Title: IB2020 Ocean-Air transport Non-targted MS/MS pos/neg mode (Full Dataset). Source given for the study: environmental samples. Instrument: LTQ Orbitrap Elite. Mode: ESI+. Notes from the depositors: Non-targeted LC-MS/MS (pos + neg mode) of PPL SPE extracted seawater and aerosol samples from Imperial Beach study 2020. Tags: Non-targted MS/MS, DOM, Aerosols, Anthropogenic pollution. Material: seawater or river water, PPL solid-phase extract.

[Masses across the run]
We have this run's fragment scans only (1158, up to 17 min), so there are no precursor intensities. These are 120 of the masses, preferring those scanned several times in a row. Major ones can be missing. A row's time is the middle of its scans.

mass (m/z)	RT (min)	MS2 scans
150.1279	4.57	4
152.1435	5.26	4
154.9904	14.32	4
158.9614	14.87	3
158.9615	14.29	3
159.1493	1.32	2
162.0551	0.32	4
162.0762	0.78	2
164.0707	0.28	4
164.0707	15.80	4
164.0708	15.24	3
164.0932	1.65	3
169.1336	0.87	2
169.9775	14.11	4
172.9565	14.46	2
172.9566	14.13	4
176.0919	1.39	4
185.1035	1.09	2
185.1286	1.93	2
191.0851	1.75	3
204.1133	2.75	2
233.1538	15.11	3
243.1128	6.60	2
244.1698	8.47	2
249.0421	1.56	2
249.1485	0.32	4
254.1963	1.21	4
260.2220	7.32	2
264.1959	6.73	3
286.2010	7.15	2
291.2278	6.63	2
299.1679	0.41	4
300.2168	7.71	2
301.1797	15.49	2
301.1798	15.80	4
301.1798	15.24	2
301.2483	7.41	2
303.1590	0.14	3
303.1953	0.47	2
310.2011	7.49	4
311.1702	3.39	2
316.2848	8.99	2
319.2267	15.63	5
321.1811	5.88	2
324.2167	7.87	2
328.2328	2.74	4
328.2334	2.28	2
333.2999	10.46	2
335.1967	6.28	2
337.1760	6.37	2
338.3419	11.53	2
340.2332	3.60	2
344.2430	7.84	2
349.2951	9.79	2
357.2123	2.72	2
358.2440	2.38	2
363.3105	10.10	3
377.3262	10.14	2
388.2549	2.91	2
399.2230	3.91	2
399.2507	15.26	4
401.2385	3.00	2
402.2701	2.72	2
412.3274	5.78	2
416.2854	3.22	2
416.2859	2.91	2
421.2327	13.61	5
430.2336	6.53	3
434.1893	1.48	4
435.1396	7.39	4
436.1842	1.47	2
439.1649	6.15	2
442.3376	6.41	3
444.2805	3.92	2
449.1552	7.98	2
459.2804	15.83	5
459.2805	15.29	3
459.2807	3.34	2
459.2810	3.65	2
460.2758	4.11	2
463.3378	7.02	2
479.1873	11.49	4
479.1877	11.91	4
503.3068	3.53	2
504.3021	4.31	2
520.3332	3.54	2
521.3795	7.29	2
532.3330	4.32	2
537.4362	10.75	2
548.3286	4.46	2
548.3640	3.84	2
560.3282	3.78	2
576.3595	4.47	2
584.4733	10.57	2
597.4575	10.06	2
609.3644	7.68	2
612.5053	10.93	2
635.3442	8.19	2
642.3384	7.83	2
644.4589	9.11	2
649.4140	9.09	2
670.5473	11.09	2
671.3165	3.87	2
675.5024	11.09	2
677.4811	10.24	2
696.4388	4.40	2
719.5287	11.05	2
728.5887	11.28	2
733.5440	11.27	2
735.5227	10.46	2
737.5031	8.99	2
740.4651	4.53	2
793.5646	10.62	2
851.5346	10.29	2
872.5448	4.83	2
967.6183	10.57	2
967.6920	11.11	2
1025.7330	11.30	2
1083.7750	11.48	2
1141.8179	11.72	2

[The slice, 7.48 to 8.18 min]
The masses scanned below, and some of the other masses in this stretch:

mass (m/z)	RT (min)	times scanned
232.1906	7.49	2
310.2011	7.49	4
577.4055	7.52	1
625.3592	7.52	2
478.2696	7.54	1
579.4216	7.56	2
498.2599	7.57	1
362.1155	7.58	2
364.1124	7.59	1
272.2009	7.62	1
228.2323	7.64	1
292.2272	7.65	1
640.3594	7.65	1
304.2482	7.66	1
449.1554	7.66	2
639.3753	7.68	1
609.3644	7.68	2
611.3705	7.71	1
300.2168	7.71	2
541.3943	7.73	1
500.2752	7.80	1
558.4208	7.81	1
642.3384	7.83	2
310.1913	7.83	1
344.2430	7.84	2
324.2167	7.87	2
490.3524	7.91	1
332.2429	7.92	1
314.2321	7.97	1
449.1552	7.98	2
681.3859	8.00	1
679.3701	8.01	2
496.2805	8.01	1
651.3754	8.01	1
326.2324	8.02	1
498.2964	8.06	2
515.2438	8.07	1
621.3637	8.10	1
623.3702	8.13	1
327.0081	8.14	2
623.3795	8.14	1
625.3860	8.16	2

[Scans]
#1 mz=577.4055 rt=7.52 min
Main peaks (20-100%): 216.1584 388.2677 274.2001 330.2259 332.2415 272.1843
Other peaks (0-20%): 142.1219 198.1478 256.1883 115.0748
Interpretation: Ion formula probably C29H57N2O9+.
Fragment ions: 115.0748 C6H11O2+; 142.1219 C8H16NO+; 198.1478 C11H20NO2+; 216.1584 C11H22NO3+; 272.1843 C14H26NO4+; 274.2001 C14H28NO4+; 330.2259 C17H32NO5+; 332.2415 C17H34NO5+; 388.2677 C20H38NO6+
Candidates for C29H56N2O9 [M+H]+, with the chance of each: CCC(=O)NC(C)C(O)C(C)(O)C(CC)OC(=O)C(C)CC(C)C(OC1OC(C)CC(NC)C1O)C(C)(C)OC, p=0.16; not listed, p=0.84

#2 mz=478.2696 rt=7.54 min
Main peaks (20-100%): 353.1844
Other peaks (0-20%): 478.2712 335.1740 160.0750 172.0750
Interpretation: Ion C28H36N3O4+, likely [M+H]+ of C28H35N3O4; structure open.
Fragment ions: 160.0750 C10H10NO+; 172.0750 C11H10NO+; 335.1740 C21H23N2O2+; 353.1844 C21H25N2O3+; 478.2712 precursor

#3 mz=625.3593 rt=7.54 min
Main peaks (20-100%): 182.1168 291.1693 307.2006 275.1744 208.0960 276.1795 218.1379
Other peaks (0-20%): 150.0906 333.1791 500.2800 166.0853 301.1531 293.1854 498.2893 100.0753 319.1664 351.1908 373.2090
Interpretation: Ion formula probably C34H49N4O7+.
Fragment ions: 100.0753 C5H10NO+; 150.0906 C9H12NO+; 166.0853 C9H12NO2+; 182.1168 C10H16NO2+; 208.0960 C11H14NO3+; 218.1379 C10H20NO4+; 275.1744 C16H23N2O2+; 276.1795 C13H26NO5+; 291.1693 C16H23N2O3+; 293.1854 C16H25N2O3+; 301.1531 C17H21N2O3+; 307.2006 C17H27N2O3+; 333.1791 C18H25N2O4+; 351.1908 C18H27N2O5+; 373.2090 C21H29N2O4+

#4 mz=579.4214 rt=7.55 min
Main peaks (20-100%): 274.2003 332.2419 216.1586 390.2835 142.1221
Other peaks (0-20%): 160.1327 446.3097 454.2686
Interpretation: By mass alone: 160.1327 C8H18NO2+, 142.1221 C8H16NO+. Candidate ion formulas, none certain: C29H59N2O9+ 0.30.

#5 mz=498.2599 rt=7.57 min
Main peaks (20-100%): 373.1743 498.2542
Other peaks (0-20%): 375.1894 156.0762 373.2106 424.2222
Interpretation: By mass alone: 156.0762 C6H10N3O2+. Candidate ion formulas, none certain: C27H36N3O6+ 0.25.

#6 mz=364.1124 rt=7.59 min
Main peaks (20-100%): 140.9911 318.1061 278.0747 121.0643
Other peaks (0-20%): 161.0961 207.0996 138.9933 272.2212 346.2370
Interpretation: Ion formula probably C19H21ClNO4+. What was isolated is the M+2 isotope of that ion.

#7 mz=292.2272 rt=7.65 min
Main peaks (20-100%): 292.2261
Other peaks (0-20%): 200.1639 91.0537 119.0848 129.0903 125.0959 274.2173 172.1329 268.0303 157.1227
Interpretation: Ion C18H30NO2+, likely [M+H]+ of C18H29NO2; structure open.
Fragment ions: 91.0537 C7H7+; 119.0848 C9H11+; 125.0959 C8H13O+; 129.0903 C7H13O2+; 172.1329 C9H18NO2+; 200.1639 C11H22NO2+ (C7H8 lost); 292.2261 precursor

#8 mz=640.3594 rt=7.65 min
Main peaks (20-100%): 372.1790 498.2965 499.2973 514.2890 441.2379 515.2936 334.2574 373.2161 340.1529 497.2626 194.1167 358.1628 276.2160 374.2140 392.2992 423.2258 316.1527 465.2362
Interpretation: Unassigned.

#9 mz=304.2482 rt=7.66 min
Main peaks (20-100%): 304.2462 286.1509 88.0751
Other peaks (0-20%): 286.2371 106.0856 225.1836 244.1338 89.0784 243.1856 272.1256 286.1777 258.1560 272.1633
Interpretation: Ion C16H34NO4+, likely [M+H]+ of C16H33NO4; structure open. Class: Fatty Acyls.
Fragment ions: 88.0751 C4H10NO+; 106.0856 C4H12NO2+; 225.1836 C14H25O2+; 286.2371 C16H32NO3+ (H2O lost); 304.2462 precursor

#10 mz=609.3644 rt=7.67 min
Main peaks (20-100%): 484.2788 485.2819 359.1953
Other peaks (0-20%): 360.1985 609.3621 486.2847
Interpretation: Ion formula probably C34H49N4O6+.
Fragment ions: 359.1953 C20H27N2O4+; 360.1985 C15H28N4O6+•; 484.2788 C27H38N3O5+; 609.3621 precursor

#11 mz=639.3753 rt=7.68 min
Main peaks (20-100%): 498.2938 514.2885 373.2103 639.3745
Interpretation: Ion C35H51N4O7+, likely [M+H]+ of C35H50N4O7; structure open. A better scan would help confirm this.
Fragment ions: 373.2103 C21H29N2O4+; 498.2938 C28H40N3O5+; 514.2885 C28H40N3O6+; 639.3745 precursor

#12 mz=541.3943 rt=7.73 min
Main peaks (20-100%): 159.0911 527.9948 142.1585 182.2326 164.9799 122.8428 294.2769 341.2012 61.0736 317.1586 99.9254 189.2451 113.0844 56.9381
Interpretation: Ion formula probably C27H57O10+. A better scan would help confirm this.

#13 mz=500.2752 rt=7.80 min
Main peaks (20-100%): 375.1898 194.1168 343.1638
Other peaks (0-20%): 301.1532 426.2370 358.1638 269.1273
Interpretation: Candidate ion formulas, none certain: C27H38N3O6+ 0.42.

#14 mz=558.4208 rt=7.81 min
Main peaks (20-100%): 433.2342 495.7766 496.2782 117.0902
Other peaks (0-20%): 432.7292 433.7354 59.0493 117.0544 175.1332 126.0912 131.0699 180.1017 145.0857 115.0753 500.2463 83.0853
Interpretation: Ion formula C27H60NO10+; adduct and structure open. A better scan would help confirm this. Much of the strong signal is not assigned to this ion.

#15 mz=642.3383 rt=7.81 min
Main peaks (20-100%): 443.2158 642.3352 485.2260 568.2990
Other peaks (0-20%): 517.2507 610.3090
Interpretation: Candidate ion formulas, none certain: C34H48N3O9+ 0.12.

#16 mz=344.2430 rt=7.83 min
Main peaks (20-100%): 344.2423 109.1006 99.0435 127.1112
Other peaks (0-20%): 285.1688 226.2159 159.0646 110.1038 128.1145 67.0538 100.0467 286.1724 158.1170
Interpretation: Ion formula C18H34NO5+; adduct and structure open.
Fragment ions: 67.0538 C5H7+; 99.0435 C5H7O2+; 109.1006 C8H13+; 127.1112 C8H15O+; 158.1170 C8H16NO2+; 159.0646 C7H11O4+; 226.2159 C14H28NO+; 285.1688 C15H25O5+ (C3H9N lost); 344.2423 precursor

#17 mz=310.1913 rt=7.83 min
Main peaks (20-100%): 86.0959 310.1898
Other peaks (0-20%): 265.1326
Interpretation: Tentatively Benzydamine, CN(C)CCCOc1nn(Cc2ccccc2)c2ccccc12 (C19H23N3O, [M+H]+).
Fragment ions: 86.0959 C5H12N+; 265.1326 C17H17N2O+ (C2H7N lost); 310.1898 precursor
Candidates for C19H23N3O [M+H]+, with the chance of each: Benzydamine, CN(C)CCCOc1nn(Cc2ccccc2)c2ccccc12, p=0.67; not listed, p=0.33

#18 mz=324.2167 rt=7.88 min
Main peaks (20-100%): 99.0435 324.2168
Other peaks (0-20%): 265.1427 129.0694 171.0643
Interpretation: Ion formula C18H30NO4+; adduct and structure open.
Fragment ions: 99.0435 C5H7O2+; 129.0694 C10H9+; 171.0643 C8H11O4+; 265.1427 C15H21O4+ (C3H9N lost); 324.2168 precursor

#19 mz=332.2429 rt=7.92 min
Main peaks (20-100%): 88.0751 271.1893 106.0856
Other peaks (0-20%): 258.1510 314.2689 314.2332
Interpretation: Ion C17H34NO5+, likely [M+H]+ of C17H33NO5; structure open.
Fragment ions: 88.0751 C4H10NO+; 106.0856 C4H12NO2+; 271.1893 C15H27O4+ (C2H7NO lost)
Candidates for C17H33NO5 [M+H]+, with the chance of each: O=C(O)CCCCCCCCCCCC(=O)OCCNCCO (in silico), p=0.21; not listed, p=0.79

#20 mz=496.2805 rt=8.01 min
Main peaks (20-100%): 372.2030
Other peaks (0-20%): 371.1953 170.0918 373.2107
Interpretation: By mass alone: 170.0918 C7H12N3O2+. Candidate ion formulas, none certain: C28H38N3O5+ 0.50.

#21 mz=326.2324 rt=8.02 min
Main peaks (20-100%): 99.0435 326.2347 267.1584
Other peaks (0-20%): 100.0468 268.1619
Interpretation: Ion formula probably C18H32NO4+.
Fragment ions: 99.0435 C5H7O2+; 267.1584 C15H23O4+ (C3H9N lost); 326.2347 precursor

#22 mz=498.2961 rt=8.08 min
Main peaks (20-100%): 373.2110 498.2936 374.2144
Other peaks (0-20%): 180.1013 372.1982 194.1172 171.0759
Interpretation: Ion formula probably C28H40N3O5+.
Fragment ions: 171.0759 C7H11N2O3+; 180.1013 C10H14NO2+; 194.1172 C11H16NO2+; 373.2110 C21H29N2O4+; 498.2936 precursor

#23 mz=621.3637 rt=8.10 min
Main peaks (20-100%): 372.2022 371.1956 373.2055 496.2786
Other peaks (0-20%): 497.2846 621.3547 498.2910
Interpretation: Ion C35H49N4O6+, likely [M+H]+ of C35H48N4O6; structure open.
Fragment ions: 371.1956 C21H27N2O4+; 372.2022 C21H28N2O4+•; 496.2786 C28H38N3O5+; 497.2846 C28H39N3O5+•; 621.3547 precursor
Candidates for C35H48N4O6 [M+H]+, with the chance of each: CCC1=C(C)C(Cc2[nH]c(C=C3N=C(CC4NC(=O)C(C)C4CC)C(C)=C3CCC(=O)OC)c(CCC(=O)OC)c2C)NC1=O (in silico), p=0.18; not listed, p=0.82

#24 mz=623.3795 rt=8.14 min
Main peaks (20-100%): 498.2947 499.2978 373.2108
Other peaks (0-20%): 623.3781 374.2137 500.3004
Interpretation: Ion formula probably C35H51N4O6+.
Fragment ions: 373.2108 C21H29N2O4+; 498.2947 C28H40N3O5+; 623.3781 precursor

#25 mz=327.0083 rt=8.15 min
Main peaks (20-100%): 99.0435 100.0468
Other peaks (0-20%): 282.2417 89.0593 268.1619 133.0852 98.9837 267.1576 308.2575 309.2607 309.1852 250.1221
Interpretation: Ion formula probably C9H19Cl3O4P+. A better scan would help confirm this.

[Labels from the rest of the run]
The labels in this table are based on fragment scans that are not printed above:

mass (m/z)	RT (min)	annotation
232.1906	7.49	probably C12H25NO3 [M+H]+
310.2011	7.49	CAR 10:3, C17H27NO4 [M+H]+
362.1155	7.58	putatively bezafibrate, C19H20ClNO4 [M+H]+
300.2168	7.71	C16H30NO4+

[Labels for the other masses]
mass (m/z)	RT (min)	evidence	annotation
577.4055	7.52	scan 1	tentatively C29H57N2O9+
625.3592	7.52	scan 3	tentatively C34H49N4O7+
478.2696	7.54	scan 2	probably C28H35N3O4 [M+H]+
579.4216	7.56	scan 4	unknown
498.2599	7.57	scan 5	unknown
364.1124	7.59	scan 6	perhaps an isotope peak of C19H21ClNO4+
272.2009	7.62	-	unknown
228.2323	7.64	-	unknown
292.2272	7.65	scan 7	probably C18H29NO2 [M+H]+
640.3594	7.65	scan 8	unknown
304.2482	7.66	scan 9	probably C16H33NO4 [M+H]+
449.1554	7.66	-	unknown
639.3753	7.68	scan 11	probably C35H50N4O7 [M+H]+
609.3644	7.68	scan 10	tentatively C34H49N4O6+
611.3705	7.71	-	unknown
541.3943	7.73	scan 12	tentatively C27H57O10+
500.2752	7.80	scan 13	unknown
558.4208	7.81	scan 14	probably C27H60NO10+ (the spectrum may be mixed)
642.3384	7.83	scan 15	unknown
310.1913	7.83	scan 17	tentatively Benzydamine, C19H23N3O [M+H]+
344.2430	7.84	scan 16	C18H34NO5+
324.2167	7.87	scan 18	C18H30NO4+
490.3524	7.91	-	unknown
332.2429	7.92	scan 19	probably C17H33NO5 [M+H]+
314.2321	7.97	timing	probably [M+H-H2O]+ of the molecule that gives 332.2429 (C17H33NO5)
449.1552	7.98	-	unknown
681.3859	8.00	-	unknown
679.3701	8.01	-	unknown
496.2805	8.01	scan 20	unknown
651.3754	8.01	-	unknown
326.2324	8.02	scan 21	tentatively C18H32NO4+
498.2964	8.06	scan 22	tentatively C28H40N3O5+
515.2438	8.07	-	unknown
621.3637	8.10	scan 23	probably C35H48N4O6 [M+H]+
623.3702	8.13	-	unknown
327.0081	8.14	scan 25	tentatively C9H19Cl3O4P+
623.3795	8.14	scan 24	tentatively C35H51N4O6+
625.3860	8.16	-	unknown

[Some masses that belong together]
- At 7.92 min, 2 masses probably come from one molecule, C17H33NO5: 332.2429 [M+H]+ and 314.2321 [M+H-H2O]+.